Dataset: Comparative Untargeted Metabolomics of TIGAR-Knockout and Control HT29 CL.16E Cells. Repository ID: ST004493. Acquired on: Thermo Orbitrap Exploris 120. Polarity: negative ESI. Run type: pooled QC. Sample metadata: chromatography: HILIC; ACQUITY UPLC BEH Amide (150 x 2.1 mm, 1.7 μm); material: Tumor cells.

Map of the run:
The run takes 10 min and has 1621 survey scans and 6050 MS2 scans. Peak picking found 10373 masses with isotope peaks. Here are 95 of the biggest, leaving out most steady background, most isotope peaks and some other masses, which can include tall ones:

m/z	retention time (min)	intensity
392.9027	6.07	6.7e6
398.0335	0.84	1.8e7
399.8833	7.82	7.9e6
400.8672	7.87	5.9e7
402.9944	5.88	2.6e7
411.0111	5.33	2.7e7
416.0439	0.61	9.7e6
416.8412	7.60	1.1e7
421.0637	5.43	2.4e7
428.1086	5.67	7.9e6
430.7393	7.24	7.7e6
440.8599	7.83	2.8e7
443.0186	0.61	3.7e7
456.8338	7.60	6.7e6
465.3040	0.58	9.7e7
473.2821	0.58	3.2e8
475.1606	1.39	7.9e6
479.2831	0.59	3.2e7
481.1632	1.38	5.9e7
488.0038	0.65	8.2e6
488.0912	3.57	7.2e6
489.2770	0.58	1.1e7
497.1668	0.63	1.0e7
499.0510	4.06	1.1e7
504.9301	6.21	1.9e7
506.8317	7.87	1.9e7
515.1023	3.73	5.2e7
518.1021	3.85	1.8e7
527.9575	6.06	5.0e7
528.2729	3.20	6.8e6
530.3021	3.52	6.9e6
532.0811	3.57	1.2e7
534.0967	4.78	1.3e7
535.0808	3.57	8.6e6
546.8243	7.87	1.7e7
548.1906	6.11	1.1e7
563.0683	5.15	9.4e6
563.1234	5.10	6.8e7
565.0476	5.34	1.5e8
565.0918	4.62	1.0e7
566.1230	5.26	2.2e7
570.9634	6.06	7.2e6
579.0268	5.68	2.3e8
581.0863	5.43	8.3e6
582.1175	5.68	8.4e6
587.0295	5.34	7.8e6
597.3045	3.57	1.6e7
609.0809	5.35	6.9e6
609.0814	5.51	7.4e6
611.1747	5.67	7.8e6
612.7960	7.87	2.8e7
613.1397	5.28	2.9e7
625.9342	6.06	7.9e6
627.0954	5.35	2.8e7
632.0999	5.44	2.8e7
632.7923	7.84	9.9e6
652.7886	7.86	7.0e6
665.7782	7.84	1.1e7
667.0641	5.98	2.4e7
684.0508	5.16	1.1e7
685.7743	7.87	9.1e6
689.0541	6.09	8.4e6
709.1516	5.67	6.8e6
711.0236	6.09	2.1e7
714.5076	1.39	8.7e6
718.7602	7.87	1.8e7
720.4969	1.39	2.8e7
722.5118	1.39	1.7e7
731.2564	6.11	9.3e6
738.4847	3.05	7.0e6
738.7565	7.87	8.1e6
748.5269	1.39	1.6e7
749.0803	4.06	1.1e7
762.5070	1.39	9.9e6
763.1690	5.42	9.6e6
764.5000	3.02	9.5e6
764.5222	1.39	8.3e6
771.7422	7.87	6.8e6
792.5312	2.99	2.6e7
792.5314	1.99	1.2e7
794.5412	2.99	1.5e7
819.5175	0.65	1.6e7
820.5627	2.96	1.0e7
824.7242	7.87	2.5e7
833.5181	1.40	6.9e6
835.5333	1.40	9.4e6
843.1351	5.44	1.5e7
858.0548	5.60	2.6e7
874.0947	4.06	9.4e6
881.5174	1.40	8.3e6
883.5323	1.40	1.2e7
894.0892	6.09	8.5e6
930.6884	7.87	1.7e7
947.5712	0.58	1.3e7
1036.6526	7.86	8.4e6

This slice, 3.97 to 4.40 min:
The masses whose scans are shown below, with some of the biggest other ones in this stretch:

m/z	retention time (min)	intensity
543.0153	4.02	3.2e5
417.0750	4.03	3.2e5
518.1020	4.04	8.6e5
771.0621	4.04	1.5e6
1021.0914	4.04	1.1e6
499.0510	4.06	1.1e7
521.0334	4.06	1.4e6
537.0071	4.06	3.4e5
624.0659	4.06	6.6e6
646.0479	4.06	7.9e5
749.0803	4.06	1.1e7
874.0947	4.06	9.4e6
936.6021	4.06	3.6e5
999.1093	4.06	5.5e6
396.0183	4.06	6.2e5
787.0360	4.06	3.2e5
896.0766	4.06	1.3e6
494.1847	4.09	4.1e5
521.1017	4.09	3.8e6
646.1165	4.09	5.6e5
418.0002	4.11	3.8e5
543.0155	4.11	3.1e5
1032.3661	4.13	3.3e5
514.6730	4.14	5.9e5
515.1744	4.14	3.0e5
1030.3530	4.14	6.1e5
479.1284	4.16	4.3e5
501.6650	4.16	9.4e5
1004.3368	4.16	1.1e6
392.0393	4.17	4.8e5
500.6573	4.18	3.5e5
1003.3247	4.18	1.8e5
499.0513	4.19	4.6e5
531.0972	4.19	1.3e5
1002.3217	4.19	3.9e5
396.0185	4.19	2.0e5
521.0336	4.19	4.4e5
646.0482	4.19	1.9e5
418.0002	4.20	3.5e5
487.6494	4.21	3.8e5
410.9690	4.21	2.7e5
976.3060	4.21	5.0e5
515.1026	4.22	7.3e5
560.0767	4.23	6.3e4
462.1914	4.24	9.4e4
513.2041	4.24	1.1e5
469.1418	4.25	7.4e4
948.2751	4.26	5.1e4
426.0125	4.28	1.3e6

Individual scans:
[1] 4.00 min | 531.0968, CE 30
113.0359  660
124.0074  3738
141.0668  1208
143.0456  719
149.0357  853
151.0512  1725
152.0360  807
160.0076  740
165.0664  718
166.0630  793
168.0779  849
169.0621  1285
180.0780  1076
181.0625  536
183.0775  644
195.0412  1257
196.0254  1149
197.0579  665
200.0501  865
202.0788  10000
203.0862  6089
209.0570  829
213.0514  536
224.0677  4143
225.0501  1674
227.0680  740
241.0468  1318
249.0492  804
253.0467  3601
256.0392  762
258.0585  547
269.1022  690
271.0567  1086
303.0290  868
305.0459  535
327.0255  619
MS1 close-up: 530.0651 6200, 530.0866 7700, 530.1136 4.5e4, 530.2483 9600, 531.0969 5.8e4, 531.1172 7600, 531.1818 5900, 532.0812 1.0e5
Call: Formula: undetermined. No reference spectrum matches.

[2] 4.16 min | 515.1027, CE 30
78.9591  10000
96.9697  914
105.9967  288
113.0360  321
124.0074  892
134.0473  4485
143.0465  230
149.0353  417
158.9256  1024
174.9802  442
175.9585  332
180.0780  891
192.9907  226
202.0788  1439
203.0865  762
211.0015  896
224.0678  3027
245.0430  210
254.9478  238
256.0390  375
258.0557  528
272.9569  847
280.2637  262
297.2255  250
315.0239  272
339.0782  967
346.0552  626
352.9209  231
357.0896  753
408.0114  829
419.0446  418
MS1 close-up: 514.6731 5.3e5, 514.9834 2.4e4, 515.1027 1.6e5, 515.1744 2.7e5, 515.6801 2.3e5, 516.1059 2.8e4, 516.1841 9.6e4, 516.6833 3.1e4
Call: Ion formula probably C18H23N6O8S2-. A better scan would help confirm this. Much of the strong signal is not assigned to this ion. The spectrum may be mixed.

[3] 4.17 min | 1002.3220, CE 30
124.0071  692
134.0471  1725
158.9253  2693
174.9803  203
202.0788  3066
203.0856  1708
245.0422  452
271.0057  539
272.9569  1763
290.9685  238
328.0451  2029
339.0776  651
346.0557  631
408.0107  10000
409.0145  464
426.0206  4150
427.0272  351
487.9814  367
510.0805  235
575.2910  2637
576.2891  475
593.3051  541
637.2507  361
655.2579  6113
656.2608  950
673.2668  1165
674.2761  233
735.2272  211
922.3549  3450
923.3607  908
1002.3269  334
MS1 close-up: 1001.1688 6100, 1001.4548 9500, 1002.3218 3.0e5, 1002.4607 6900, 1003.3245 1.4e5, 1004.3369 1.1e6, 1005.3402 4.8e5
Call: Ion formula C37H63N7O17P3S-; adduct and structure open. Confidence 0.98.
Peak formulas, by exact mass:
- 134.0471: C5H4N5-
- 922.3549: C37H62N7O14P2S- loss of HPO3
- 1002.3269: precursor

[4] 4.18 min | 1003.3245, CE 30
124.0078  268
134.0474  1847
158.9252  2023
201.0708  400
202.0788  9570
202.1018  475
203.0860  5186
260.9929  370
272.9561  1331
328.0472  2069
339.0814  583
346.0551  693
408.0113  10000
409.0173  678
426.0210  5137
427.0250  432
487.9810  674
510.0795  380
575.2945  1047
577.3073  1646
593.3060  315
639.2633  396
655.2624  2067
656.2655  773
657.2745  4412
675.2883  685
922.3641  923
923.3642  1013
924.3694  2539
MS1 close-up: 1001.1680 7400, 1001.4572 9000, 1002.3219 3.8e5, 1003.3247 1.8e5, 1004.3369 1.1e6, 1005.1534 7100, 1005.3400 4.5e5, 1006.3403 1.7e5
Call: [M-H]- of C37H64N7O17P3S; a weak lead is CCCCCCCCCCCCC=CCC(=O)SCCNC(=O)CCNC(=O)C(O)C(C)(C)COP(=O)(O)OP(=O)(O)OCC1OC(n2cnc3c(N)ncnc32)C(O)C1OP(=O)(O)O or something close to it. Confidence 0.52. Class: Fatty Acyls. What was isolated is the M+1 isotope of that ion.

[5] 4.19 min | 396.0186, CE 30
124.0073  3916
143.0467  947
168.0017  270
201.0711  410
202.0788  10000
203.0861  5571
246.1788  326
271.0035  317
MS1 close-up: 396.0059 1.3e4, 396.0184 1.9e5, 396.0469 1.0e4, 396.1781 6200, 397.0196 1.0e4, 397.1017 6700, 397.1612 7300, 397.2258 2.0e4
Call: Candidate ion formulas, none certain: C11H16N3O7P2S- 0.25. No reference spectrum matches.

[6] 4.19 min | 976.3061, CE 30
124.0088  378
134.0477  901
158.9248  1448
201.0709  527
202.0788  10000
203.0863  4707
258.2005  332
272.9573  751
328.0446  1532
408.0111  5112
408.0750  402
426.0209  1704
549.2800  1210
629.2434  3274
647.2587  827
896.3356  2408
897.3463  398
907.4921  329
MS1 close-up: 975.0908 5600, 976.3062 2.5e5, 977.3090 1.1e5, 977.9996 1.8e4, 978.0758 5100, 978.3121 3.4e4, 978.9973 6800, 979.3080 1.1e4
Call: C35H61N7O17P3S-; most likely C35H62N7O17P3S as [M-H]-. No structure assigned. Confidence 0.85.
Peak formulas, by exact mass:
- 134.0477: C5H4N5-
Ranked candidates for C35H62N7O17P3S [M-H]-:
- myristoylCoA, CCCCCCCCCCCCCC(=O)SCCNC(=O)CCNC(=O)C(O)C(C)(C)COP(=O)(O)OP(=O)(O)OCC1OC(n2cnc3c(N)ncnc32)C(O)C1OP(=O)(O)O, p=0.15
- 12-methyltridecanoyl-CoA, CC(C)CCCCCCCCCCC(=O)SCCNC(=O)CCNC(=O)C(O)C(C)(C)COP(=O)(O)OP(=O)(O)OCC1OC(n2cnc3c(N)ncnc32)C(O)C1OP(=O)(O)O, p=0.05
- CCCCC(C)CCCCCCCC(=O)SCCNC(=O)CCNC(=O)C(O)C(C)(C)COP(=O)(O)OP(=O)(O)OCC1OC(n2cnc3c(N)ncnc32)C(O)C1OP(=O)(O)O, p=0.03
- CCCCCC(C)CCCCCCC(=O)SCCNC(=O)CCNC(=O)C(O)C(C)(C)COP(=O)(O)OP(=O)(O)OCC1OC(n2cnc3c(N)ncnc32)C(O)C1OP(=O)(O)O, p=0.03
- not listed, p=0.74

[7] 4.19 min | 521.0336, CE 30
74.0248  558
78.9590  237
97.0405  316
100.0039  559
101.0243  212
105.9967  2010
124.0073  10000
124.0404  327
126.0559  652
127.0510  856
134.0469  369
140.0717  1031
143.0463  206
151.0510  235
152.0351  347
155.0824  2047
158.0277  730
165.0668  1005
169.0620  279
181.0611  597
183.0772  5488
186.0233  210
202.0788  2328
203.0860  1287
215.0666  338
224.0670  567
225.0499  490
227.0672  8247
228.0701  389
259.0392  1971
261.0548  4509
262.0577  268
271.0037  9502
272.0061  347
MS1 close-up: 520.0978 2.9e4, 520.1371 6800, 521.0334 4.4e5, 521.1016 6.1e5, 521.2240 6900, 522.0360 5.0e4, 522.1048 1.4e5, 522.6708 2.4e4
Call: Formula: undetermined. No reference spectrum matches. The spectrum may be mixed.

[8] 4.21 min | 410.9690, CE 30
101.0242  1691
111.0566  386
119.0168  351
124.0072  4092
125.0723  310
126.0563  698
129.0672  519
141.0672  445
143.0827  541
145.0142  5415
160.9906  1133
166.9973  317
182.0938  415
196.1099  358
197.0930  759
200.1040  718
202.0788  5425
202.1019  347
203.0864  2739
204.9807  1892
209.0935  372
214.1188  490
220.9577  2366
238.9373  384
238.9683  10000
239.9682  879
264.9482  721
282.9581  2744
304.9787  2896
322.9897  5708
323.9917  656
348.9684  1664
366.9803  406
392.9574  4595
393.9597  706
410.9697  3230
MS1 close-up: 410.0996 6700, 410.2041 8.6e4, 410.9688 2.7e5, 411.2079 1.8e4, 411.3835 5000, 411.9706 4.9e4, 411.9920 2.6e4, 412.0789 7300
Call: Formula: undetermined. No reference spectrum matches.

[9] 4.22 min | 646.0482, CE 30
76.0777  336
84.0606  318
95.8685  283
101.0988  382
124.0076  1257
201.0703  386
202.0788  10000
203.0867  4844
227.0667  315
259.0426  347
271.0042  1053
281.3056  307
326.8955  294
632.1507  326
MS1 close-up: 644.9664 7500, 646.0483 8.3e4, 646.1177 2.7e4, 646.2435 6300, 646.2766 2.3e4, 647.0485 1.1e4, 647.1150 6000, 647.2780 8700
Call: Candidate ion formulas, none certain: C22H22N3O16P2- 0.12. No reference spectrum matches.

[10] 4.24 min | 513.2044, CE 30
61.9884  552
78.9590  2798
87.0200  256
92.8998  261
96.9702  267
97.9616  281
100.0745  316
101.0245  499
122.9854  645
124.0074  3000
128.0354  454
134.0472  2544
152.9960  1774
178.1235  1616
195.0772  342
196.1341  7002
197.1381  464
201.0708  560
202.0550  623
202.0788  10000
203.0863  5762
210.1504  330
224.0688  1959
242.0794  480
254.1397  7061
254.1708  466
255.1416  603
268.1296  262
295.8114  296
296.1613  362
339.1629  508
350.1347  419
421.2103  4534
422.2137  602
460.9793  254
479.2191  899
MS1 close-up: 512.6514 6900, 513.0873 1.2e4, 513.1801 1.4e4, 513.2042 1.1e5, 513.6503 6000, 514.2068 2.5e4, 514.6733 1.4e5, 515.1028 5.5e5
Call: Candidate ion formulas, none certain: C20H38N2O9PS- 0.27. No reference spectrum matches.

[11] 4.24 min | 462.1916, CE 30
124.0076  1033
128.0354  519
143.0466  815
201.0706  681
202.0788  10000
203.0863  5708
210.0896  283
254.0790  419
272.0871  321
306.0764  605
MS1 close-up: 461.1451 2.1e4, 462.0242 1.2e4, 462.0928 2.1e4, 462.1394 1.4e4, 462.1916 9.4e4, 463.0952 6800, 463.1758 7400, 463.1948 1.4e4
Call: Candidate ion formulas, none certain: C19H32N3O8S- 0.67. If right, neutral C19H33N3O8S, [M-H]-. Assuming C19H32N3O8S-: peaks explained: 306.0764 C10H16N3O6S-, 254.0790 C10H12N3O5-, 143.0466 C5H7N2O3-, 128.0354 C5H6NO3-, 124.0076 C2H6NO3S-. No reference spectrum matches.

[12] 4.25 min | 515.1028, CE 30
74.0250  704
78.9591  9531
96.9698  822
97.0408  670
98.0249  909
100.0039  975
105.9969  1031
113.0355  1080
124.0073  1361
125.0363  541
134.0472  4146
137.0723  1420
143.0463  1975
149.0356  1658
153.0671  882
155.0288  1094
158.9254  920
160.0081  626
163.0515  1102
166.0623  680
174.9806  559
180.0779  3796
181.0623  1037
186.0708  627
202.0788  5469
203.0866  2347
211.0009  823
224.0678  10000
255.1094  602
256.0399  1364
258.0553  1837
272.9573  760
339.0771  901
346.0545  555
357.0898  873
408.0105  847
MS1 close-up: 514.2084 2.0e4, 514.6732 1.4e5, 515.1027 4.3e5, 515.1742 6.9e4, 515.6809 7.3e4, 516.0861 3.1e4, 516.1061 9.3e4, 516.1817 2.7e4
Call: C18H23N6O8S2-; most likely C18H24N6O8S2 as [M-H]-. No structure assigned. A better scan would help confirm this. Confidence 0.73.
Peak formulas, by exact mass:
- 74.0250: C2H4NO2-
- 97.0408: C4H5N2O-
- 98.0249: C4H4NO2-
- 100.0039: C3H2NO3-
- 105.9969: C2H4NO2S-
- 113.0355: C4H5N2O2-
- 124.0073: C2H6NO3S-
- 125.0363: C5H5N2O2-
- 134.0472: C5H4N5-
- 137.0723: C7H9N2O-
- 143.0463: C5H7N2O3-
- 149.0356: C7H5N2O2-
- 153.0671: C7H9N2O2-
- 155.0288: C6H7N2OS-
- 160.0081: C5H6NO3S-
- 163.0515: C8H7N2O2-
- 166.0623: C7H8N3O2-
- 180.0779: C8H10N3O2-
- 181.0623: C8H9N2O3-
- 186.0708: C7H12N3OS-
- 211.0009: C8H7N2OS2-
- 224.0678: C9H10N3O4-
- 346.0545: C12H16N3O5S2- loss of C6H7N3O3
Ranked candidates for C18H24N6O8S2 [M-H]-:
- N#CCCC(=O)NC(CSSCC(NC(=O)CCC#N)C(=O)NCC(=O)O)C(=O)NCC(=O)O (in silico), p=0.10
- not listed, p=0.90

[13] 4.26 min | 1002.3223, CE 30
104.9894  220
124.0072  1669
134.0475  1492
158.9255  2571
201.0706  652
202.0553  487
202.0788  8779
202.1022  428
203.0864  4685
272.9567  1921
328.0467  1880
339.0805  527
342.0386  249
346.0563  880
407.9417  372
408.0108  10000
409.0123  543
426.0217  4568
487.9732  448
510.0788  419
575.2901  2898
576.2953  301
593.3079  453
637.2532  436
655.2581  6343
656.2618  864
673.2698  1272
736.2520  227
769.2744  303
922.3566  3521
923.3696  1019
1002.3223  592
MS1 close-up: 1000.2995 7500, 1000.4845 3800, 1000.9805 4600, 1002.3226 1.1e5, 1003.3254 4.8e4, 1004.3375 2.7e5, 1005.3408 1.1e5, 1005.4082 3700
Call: Ion formula C37H63N7O17P3S-; adduct and structure open. Confidence 0.98.
Peak formulas, by exact mass:
- 134.0475: C5H4N5-
- 202.1022: C8H16N3OS-
- 922.3566: C37H62N7O14P2S- loss of HPO3
- 1002.3223: precursor

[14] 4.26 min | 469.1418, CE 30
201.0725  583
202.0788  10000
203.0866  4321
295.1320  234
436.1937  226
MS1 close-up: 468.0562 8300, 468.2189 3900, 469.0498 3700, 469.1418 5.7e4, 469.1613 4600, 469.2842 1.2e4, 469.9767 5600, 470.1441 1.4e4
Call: Candidate ion formulas, none certain: C24H22FN2O7- 0.29. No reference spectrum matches.

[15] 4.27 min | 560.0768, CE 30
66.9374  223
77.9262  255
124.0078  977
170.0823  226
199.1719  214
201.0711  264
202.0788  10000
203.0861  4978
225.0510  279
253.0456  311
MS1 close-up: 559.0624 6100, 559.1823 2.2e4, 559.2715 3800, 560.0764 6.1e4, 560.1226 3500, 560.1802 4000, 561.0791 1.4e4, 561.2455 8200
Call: Candidate ion formulas, none certain: C16H23N3O17P- 0.22. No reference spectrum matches.

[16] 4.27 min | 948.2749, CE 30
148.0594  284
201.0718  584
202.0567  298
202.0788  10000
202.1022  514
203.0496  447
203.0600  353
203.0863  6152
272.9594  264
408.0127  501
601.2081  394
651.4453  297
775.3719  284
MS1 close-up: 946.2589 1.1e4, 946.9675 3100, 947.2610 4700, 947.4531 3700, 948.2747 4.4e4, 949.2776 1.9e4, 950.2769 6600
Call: C33H57N7O17P3S-; most likely C33H58N7O17P3S as [M-H]-. No structure assigned. Confidence 0.71.
Peak formulas, by exact mass:
- 202.1022: C8H16N3OS-

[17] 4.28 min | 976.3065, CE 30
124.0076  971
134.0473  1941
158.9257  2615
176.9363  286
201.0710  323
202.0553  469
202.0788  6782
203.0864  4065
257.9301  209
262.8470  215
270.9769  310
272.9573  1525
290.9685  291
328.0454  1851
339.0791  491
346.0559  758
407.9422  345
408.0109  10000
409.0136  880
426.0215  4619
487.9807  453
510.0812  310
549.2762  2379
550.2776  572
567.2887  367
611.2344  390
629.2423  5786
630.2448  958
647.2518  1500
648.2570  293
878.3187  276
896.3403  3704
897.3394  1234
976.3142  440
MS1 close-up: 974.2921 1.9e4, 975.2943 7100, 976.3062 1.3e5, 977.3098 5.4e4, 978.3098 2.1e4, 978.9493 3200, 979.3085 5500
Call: Ion formula probably C35H61N7O17P3S-. Confidence 0.85. Class: Fatty Acyls.
Peak formulas, by exact mass:
- 134.0473: C5H4N5-
- 896.3403: C35H60N7O14P2S- loss of HPO3
- 976.3142: precursor

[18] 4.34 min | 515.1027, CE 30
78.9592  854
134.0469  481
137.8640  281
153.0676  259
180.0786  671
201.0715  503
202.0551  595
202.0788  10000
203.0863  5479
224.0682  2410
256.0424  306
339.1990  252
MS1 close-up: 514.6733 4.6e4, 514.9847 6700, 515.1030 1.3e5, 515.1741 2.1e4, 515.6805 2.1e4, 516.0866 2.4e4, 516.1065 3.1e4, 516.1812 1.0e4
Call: C18H23N6O8S2-; most likely C18H24N6O8S2 as [M-H]-. No structure assigned. A better scan would help confirm this. Confidence 0.73.
Peak formulas, by exact mass:
- 134.0469: C5H4N5-
- 180.0786: C8H10N3O2-
- 224.0682: C9H10N3O4-
Ranked candidates for C18H24N6O8S2 [M-H]-:
- N#CCCC(=O)NC(CSSCC(NC(=O)CCC#N)C(=O)NCC(=O)O)C(=O)NCC(=O)O (in silico), p=0.10
- not listed, p=0.90

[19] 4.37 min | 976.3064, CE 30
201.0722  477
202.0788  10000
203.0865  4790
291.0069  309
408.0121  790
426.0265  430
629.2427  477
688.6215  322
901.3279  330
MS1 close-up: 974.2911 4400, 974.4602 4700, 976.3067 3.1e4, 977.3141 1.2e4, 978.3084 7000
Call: C35H61N7O17P3S-; most likely C35H62N7O17P3S as [M-H]-. No structure assigned. A better scan would help confirm this. Confidence 0.77.
Ranked candidates for C35H62N7O17P3S [M-H]-:
- myristoylCoA, CCCCCCCCCCCCCC(=O)SCCNC(=O)CCNC(=O)C(O)C(C)(C)COP(=O)(O)OP(=O)(O)OCC1OC(n2cnc3c(N)ncnc32)C(O)C1OP(=O)(O)O, p=0.11
- 12-methyltridecanoyl-CoA, CC(C)CCCCCCCCCCC(=O)SCCNC(=O)CCNC(=O)C(O)C(C)(C)COP(=O)(O)OP(=O)(O)OCC1OC(n2cnc3c(N)ncnc32)C(O)C1OP(=O)(O)O, p=0.03
- not listed, p=0.86

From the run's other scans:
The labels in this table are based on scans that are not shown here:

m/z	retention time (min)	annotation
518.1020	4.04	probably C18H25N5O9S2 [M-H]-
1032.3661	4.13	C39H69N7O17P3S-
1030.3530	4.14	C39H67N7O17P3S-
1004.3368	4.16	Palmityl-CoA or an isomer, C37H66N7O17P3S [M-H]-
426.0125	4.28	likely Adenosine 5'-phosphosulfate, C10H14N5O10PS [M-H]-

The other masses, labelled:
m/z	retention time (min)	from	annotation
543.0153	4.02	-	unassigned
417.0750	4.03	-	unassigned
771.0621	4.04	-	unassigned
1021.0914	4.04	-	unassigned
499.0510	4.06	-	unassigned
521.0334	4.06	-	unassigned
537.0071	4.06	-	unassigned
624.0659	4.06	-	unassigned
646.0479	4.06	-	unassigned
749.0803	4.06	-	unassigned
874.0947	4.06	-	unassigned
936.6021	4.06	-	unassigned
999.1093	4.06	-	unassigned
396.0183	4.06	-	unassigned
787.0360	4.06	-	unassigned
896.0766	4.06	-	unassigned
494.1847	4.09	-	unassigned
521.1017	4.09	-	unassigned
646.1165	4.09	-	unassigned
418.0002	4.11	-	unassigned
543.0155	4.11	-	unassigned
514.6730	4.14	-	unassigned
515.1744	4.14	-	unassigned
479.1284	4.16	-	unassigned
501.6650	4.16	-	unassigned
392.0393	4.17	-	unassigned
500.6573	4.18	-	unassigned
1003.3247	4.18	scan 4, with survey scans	probably an isotope peak of 1002.3217
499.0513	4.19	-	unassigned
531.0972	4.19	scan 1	unassigned
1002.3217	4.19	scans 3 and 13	C37H63N7O17P3S-
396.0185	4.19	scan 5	unassigned
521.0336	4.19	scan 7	unassigned
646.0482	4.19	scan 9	unassigned
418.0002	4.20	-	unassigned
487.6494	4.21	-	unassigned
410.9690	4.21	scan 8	unassigned
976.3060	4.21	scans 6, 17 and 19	probably C35H62N7O17P3S [M-H]-
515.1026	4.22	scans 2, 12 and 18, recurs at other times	probably C18H24N6O8S2 [M-H]- (perhaps background, or a peak's tail)
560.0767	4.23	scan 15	unassigned
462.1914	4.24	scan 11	unassigned
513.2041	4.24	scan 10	unassigned
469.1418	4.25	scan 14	unassigned
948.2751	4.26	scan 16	probably C33H58N7O17P3S [M-H]-